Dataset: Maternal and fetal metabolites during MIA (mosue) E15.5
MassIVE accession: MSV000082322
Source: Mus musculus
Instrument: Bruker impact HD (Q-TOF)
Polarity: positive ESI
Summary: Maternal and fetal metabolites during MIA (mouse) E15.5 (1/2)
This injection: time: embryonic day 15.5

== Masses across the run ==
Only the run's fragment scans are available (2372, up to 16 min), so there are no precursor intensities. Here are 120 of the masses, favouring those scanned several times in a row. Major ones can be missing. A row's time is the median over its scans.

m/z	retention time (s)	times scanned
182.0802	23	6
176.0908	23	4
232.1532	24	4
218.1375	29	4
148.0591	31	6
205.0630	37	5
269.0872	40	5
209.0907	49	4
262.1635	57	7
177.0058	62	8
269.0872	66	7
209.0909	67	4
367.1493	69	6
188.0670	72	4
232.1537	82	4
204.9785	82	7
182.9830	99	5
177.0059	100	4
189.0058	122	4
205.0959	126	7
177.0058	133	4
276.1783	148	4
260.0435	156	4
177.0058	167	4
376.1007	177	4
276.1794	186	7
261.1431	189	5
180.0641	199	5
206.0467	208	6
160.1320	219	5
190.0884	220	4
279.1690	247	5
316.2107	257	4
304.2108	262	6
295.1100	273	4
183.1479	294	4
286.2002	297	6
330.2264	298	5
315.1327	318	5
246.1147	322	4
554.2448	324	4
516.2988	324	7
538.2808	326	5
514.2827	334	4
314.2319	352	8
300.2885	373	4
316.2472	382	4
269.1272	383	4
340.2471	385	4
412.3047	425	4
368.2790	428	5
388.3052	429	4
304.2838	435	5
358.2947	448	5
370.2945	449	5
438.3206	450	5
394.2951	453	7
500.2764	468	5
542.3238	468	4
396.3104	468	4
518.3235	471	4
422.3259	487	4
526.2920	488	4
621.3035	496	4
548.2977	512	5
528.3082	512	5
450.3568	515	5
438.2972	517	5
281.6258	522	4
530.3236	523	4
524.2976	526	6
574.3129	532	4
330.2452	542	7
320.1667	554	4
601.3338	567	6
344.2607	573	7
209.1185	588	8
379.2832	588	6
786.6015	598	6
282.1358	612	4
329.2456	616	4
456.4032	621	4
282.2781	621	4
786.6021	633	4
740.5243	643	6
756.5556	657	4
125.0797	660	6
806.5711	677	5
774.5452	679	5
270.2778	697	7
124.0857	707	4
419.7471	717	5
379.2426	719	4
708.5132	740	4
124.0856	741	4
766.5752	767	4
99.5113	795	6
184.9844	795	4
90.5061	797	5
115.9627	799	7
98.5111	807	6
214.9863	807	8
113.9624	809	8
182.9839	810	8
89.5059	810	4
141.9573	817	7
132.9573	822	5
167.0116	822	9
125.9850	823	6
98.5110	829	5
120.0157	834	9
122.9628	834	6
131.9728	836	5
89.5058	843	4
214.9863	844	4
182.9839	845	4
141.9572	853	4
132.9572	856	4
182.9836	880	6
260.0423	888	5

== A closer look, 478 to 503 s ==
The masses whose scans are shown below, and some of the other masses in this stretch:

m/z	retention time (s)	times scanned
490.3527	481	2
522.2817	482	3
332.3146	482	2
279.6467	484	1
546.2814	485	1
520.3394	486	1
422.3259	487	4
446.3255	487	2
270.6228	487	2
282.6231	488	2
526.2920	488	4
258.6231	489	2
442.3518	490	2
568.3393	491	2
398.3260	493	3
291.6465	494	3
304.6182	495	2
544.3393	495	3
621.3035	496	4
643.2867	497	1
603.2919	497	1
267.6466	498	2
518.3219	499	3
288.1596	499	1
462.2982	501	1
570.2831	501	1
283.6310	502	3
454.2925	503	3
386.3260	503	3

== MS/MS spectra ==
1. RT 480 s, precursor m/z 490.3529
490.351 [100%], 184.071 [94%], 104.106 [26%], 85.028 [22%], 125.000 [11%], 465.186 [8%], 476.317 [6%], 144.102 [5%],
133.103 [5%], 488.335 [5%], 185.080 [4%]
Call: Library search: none. Formula: undetermined. Small ions: 104.106 C5H14NO+, 85.028 C4H5O2+. Often a marker: 104.106 (choline); isomers are possible.

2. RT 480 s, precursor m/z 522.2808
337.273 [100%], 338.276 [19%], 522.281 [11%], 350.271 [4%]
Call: The ion is C24H45NO9P+. Estimated probability 0.99.

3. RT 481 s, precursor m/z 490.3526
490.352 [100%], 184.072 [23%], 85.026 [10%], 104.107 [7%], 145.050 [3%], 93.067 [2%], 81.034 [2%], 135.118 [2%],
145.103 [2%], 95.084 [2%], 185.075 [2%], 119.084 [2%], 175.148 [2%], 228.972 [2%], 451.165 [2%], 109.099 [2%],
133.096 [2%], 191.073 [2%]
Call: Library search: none. Formula: undetermined. Small ions: 104.107 C5H14NO+, 81.034 C5H5O+. Often a marker: 104.107 (choline); isomers are possible.

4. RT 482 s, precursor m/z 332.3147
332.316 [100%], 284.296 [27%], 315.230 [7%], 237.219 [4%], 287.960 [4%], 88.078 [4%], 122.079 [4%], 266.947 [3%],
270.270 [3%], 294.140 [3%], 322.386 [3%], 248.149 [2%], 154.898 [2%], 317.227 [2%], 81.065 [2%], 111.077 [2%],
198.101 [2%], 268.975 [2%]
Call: Ion formula probably C19H42NO3+.

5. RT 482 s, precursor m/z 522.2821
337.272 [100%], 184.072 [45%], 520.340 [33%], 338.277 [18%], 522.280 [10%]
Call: Fragments: 337.272 C21H37O3+, 184.072 C5H15NO4P+. Tentatively the lipid LPS 18:2 (C24H44NO9P, [M+H]+). Estimated probability 0.56.

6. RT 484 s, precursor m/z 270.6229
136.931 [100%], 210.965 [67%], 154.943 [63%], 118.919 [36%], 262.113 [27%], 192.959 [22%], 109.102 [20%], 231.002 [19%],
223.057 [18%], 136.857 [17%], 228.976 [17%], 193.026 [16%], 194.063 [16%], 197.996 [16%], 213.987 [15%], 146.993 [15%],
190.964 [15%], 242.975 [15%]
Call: Reads as inorganic or metal-containing ion. A better scan would help confirm this. Estimated probability 0.76.

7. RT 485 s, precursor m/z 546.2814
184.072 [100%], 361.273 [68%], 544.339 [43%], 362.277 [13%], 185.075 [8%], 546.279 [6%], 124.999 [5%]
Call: Assigned product ions: 361.273 C23H37O3+, 184.072 C5H15NO4P+. Probably LPS 20:4, C26H44NO9P, as [M+H]+. Estimated probability 0.87.

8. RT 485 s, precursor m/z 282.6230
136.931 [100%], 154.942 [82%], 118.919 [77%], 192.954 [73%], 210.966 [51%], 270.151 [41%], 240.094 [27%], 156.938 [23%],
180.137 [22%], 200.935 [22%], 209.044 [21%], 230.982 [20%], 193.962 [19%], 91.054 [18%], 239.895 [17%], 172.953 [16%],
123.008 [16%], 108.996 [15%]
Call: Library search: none. Formula: undetermined.

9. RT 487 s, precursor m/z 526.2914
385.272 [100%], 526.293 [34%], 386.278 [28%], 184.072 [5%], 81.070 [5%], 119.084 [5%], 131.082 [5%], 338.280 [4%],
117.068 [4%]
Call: Fragments: 385.272 C25H37O3+, 184.072 C5H15NO4P+, 119.084 C9H11+, 81.070 C6H9+. The ion is C27H45NO7P+. Estimated probability 0.99. Likely class: Glycerophospholipids.

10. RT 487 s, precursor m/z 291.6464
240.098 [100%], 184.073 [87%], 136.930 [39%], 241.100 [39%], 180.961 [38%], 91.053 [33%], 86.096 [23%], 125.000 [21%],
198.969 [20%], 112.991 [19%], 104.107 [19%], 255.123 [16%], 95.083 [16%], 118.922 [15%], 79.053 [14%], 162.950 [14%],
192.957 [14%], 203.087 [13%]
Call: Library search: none. Formula: undetermined. Small ions: 86.096 C5H12N+.

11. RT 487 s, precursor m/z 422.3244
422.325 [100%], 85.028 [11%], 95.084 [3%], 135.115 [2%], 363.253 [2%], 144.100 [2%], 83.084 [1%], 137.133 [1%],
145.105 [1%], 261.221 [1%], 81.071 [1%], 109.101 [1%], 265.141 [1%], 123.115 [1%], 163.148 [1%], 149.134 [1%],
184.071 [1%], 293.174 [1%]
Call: Assigned product ions: 135.115 C10H15+, 95.084 C7H11+, 85.028 C4H5O2+. [M+H]+ of CAR 18:3, C25H43NO4 (rule-based lipid annotation).

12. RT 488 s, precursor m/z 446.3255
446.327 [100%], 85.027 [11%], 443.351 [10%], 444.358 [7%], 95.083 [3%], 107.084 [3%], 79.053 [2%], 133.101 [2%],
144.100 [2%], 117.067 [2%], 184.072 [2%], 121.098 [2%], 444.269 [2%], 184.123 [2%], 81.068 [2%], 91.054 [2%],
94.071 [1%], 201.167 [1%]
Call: Peaks explained: 144.100 C7H14NO2+, 133.101 C10H13+, 107.084 C8H11+, 91.054 C7H7+, 85.027 C4H5O2+, 79.053 C6H7+. Ion formula probably C27H44NO4+.

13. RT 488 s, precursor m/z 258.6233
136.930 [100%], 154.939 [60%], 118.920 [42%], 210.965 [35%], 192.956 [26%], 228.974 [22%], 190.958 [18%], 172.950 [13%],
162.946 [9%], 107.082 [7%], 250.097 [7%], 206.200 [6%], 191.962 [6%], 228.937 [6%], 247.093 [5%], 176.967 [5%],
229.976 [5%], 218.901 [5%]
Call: Reads as inorganic or metal-containing ion. Estimated probability 0.80.

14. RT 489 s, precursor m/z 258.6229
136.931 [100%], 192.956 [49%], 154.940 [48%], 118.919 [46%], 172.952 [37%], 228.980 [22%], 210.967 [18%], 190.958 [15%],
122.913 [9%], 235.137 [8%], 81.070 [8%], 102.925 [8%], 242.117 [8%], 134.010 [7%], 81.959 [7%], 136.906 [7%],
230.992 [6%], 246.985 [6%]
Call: Reads as inorganic or metal-containing ion. Estimated probability 0.80.

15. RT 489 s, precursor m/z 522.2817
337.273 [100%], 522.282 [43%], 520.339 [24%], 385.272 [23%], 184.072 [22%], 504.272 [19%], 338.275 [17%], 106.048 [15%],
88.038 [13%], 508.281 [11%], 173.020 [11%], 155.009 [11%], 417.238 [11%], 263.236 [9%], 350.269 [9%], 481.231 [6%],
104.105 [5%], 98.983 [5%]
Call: Tentatively the lipid LPS 18:2 (C24H44NO9P, [M+H]+). Estimated probability 0.70.

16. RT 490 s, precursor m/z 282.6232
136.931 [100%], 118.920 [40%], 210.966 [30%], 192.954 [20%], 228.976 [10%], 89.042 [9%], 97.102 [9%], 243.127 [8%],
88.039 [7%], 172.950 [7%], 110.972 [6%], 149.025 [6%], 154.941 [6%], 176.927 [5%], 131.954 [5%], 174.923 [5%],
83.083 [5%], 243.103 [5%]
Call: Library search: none. Formula: undetermined.

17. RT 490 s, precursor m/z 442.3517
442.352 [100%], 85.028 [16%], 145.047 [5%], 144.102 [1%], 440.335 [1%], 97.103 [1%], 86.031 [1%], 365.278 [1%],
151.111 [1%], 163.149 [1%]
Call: Fragment formulas: 151.111 C10H15O+, 144.102 C7H14NO2+, 85.028 C4H5O2+. CAR 18:1;O, C25H47NO5, [M+H]+; acylcarnitine by its class-specific fragments. Only the carbons, unsaturation and extra oxygens of the chain are known.

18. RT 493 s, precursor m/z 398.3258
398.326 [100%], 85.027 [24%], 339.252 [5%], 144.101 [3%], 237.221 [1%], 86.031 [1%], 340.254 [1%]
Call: Peaks explained: 339.252 C20H35O4+, 85.027 C4H5O2+. CAR 16:1, C23H43NO4, [M+H]+; acylcarnitine by its class-specific fragments. Double-bond position and branching are not determined.

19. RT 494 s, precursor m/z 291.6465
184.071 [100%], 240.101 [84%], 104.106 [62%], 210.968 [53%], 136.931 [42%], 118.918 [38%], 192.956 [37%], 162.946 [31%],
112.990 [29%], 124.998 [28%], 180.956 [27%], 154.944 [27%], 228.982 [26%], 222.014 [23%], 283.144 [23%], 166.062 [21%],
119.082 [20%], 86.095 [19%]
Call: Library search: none. Formula: undetermined. Small ions: 86.095 C5H12N+.

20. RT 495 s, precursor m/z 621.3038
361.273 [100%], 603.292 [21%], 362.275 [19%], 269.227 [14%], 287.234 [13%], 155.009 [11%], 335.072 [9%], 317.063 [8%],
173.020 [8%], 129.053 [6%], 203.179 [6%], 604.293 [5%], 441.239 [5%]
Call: Assigned ions: 603.292 C29H48O11P+, 361.273 C23H37O3+, 287.234 C20H31O+, 173.020 C3H10O6P+, 155.009 C3H8O5P+, 129.053 C6H9O3+. Probably LPI 20:4, C29H49O12P, as [M+H]+. Estimated probability 0.88.

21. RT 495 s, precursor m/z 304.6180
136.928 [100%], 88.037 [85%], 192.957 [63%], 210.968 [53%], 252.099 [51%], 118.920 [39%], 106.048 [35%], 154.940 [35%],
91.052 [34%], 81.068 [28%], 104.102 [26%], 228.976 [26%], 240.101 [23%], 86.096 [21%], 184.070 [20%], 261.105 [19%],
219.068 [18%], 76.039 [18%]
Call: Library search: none. Formula: undetermined. Small ions: 86.096 C5H12N+, 76.039 C2H6NO2+. Often a marker: 86.096 (leucine or isoleucine immonium); isomers are possible.

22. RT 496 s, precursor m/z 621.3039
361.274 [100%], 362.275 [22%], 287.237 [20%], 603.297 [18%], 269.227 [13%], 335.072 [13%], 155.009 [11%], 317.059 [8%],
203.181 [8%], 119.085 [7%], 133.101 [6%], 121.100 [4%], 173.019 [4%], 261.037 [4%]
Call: Probably LPI 20:4, C29H49O12P, as [M+H]+. Estimated probability 0.88.

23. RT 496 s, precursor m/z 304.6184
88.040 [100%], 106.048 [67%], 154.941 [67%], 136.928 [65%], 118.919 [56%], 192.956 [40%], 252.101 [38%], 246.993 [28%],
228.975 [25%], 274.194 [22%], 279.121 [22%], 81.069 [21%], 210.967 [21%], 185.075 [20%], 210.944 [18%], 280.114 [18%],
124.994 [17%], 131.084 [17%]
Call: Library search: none. Formula: undetermined. Small ions: 88.040 C3H6NO2+, 81.069 C6H9+.

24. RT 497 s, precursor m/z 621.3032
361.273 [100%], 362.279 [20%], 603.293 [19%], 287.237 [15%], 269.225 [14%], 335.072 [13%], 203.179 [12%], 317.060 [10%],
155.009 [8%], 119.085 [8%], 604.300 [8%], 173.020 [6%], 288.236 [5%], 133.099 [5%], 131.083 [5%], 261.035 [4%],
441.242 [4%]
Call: Assigned product ions: 361.273 C23H37O3+, 287.237 C20H31O+, 269.225 C20H29+, 203.179 C15H23+, 155.009 C3H8O5P+, 119.085 C9H11+. Probably LPI 20:4, C29H49O12P, as [M+H]+. Estimated probability 0.87.

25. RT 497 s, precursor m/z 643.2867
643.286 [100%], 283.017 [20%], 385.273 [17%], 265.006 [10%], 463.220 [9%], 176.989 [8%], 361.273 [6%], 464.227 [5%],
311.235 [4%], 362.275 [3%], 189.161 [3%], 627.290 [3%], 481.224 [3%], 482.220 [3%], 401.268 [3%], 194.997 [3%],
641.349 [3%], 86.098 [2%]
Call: Appears at about the same time as scan 20, and together they fit one molecule, C29H49O12P, as [M+H]+ there and [M+Na]+ here. From this scan alone: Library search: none. Formula: undetermined. Losses from the precursor: C6H12O6 to 463.220.

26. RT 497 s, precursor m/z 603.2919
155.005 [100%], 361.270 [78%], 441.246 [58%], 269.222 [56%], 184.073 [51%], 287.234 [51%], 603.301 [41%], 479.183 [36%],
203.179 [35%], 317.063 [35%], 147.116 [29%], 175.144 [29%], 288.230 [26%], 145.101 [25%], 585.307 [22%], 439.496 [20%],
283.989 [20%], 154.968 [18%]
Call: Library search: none. Formula: undetermined. Small ions: 147.116 C11H15+, 145.101 C11H13+.

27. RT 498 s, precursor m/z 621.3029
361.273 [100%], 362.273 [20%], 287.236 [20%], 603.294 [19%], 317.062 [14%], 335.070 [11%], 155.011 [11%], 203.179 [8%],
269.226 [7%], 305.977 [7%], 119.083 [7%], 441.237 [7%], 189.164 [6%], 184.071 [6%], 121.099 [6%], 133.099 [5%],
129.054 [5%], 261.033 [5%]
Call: Fragments: 441.237 C23H38O6P+, 361.273 C23H37O3+, 287.236 C20H31O+, 269.226 C20H29+, 203.179 C15H23+, 133.099 C10H13+. Probably LPI 20:4, C29H49O12P, as [M+H]+. Estimated probability 0.86.

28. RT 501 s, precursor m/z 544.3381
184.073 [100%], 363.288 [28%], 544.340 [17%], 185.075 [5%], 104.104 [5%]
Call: Assigned product ions: 363.288 C23H39O3+, 184.073 C5H15NO4P+. Ion C28H51NO7P+, likely [M+H]+ of C28H50NO7P; structure open. Estimated probability 0.92. Likely class: Glycerophospholipids.

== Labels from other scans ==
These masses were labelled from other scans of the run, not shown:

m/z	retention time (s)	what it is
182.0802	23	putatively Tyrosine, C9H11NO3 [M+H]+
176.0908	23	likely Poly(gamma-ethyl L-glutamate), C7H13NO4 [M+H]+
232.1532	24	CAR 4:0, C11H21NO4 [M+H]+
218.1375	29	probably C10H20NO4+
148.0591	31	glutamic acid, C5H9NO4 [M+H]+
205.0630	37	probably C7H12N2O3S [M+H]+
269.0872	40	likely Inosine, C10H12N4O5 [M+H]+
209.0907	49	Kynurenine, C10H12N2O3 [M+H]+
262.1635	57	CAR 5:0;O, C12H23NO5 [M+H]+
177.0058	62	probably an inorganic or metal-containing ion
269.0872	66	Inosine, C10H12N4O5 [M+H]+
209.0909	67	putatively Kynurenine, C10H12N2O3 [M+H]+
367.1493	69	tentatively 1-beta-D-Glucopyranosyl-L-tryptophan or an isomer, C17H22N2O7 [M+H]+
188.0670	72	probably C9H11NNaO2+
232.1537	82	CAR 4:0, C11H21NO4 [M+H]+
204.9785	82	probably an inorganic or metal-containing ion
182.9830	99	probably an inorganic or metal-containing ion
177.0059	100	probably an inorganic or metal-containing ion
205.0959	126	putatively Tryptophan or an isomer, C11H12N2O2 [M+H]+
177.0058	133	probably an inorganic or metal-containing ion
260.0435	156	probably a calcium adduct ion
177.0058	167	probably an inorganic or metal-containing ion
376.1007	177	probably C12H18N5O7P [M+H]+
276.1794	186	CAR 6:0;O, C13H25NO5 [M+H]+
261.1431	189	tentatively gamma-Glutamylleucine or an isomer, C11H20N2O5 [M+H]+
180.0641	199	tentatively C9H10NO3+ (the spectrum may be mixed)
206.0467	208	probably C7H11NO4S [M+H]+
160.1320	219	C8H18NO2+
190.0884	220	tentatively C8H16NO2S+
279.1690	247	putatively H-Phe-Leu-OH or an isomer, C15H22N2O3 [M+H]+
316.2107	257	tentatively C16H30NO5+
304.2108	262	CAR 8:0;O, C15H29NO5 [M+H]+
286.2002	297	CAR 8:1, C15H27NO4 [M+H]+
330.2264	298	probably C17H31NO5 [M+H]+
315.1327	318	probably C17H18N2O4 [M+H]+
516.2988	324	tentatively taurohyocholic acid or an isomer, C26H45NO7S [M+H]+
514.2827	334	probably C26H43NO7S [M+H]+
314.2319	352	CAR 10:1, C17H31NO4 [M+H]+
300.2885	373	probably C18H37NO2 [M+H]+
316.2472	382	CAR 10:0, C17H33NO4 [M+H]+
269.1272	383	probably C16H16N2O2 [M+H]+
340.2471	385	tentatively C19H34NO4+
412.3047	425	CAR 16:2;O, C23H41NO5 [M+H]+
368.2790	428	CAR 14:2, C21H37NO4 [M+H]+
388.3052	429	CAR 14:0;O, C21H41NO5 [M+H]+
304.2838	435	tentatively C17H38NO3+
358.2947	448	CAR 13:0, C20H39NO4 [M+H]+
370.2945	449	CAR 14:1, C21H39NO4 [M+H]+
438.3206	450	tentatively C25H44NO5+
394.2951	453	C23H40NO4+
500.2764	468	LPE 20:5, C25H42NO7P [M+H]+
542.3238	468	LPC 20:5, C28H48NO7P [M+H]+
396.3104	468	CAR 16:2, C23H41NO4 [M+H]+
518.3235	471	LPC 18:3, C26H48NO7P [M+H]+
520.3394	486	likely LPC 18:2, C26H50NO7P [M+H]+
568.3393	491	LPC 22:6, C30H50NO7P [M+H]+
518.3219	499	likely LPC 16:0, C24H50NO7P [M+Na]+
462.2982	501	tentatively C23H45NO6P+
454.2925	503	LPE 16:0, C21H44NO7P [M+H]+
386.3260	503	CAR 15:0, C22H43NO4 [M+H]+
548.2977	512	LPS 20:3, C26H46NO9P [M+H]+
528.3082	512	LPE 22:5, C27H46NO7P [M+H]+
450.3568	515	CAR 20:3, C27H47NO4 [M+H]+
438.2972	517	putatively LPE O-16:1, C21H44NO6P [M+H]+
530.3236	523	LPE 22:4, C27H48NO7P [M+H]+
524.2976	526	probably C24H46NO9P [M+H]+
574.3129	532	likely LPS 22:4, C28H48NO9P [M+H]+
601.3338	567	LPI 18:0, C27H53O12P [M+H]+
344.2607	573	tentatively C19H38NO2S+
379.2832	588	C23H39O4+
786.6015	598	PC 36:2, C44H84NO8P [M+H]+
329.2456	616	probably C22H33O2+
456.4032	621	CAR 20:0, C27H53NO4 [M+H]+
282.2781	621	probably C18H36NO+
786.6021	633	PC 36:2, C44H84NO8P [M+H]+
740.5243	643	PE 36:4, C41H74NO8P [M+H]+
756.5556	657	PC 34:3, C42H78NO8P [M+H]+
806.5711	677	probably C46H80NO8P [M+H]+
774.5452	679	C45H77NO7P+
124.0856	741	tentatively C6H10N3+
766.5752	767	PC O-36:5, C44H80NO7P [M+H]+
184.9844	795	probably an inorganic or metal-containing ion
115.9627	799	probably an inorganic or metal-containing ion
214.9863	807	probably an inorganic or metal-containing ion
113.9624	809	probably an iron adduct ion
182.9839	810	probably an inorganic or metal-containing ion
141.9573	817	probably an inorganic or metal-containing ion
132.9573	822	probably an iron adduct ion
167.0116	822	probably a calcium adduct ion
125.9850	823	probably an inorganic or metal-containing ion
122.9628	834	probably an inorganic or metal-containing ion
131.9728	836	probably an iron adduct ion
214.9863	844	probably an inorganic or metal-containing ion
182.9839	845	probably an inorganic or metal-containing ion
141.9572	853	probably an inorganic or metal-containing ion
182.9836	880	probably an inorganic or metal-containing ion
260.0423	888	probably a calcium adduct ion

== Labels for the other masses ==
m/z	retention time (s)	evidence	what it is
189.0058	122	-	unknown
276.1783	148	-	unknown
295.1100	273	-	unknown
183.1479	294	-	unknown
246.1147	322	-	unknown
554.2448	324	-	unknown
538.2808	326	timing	probably [M+Na]+ of the molecule that gives 516.2988 (tentatively taurohyocholic acid or an isomer)
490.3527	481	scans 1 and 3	unknown
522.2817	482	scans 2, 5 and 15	tentatively LPS 18:2, C24H44NO9P [M+H]+
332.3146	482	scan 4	tentatively C19H42NO3+
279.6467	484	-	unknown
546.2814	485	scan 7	likely LPS 20:4, C26H44NO9P [M+H]+
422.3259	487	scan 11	CAR 18:3, C25H43NO4 [M+H]+
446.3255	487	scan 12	tentatively C27H44NO4+
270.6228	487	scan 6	probably an inorganic or metal-containing ion
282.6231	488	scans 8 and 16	unknown
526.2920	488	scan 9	C27H45NO7P+
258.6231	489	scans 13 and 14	probably an inorganic or metal-containing ion
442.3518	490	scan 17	CAR 18:1;O, C25H47NO5 [M+H]+
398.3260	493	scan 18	CAR 16:1, C23H43NO4 [M+H]+
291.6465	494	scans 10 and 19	unknown
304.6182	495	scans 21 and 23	unknown
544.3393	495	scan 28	probably C28H50NO7P [M+H]+
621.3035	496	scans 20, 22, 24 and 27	likely LPI 20:4, C29H49O12P [M+H]+
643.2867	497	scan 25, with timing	probably [M+Na]+ of the molecule that gives 621.3035 (likely LPI 20:4)
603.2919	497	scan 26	unknown
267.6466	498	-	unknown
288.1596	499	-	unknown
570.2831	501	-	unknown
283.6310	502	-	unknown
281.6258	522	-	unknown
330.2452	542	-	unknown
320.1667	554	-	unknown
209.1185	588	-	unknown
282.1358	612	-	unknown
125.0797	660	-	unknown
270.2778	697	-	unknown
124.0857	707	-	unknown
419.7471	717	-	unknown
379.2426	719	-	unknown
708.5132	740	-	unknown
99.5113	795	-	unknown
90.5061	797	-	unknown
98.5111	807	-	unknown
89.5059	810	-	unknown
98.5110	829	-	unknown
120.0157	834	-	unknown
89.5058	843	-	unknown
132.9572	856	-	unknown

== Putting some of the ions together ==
- At 324 s, 2 masses probably come from one molecule, tentatively taurohyocholic acid or an isomer (C26H45NO7S): 516.2988 [M+H]+ and 538.2808 [M+Na]+.
- At 496 s, 2 masses probably come from one molecule, likely LPI 20:4 (C29H49O12P): 621.3035 [M+H]+ and 643.2867 [M+Na]+.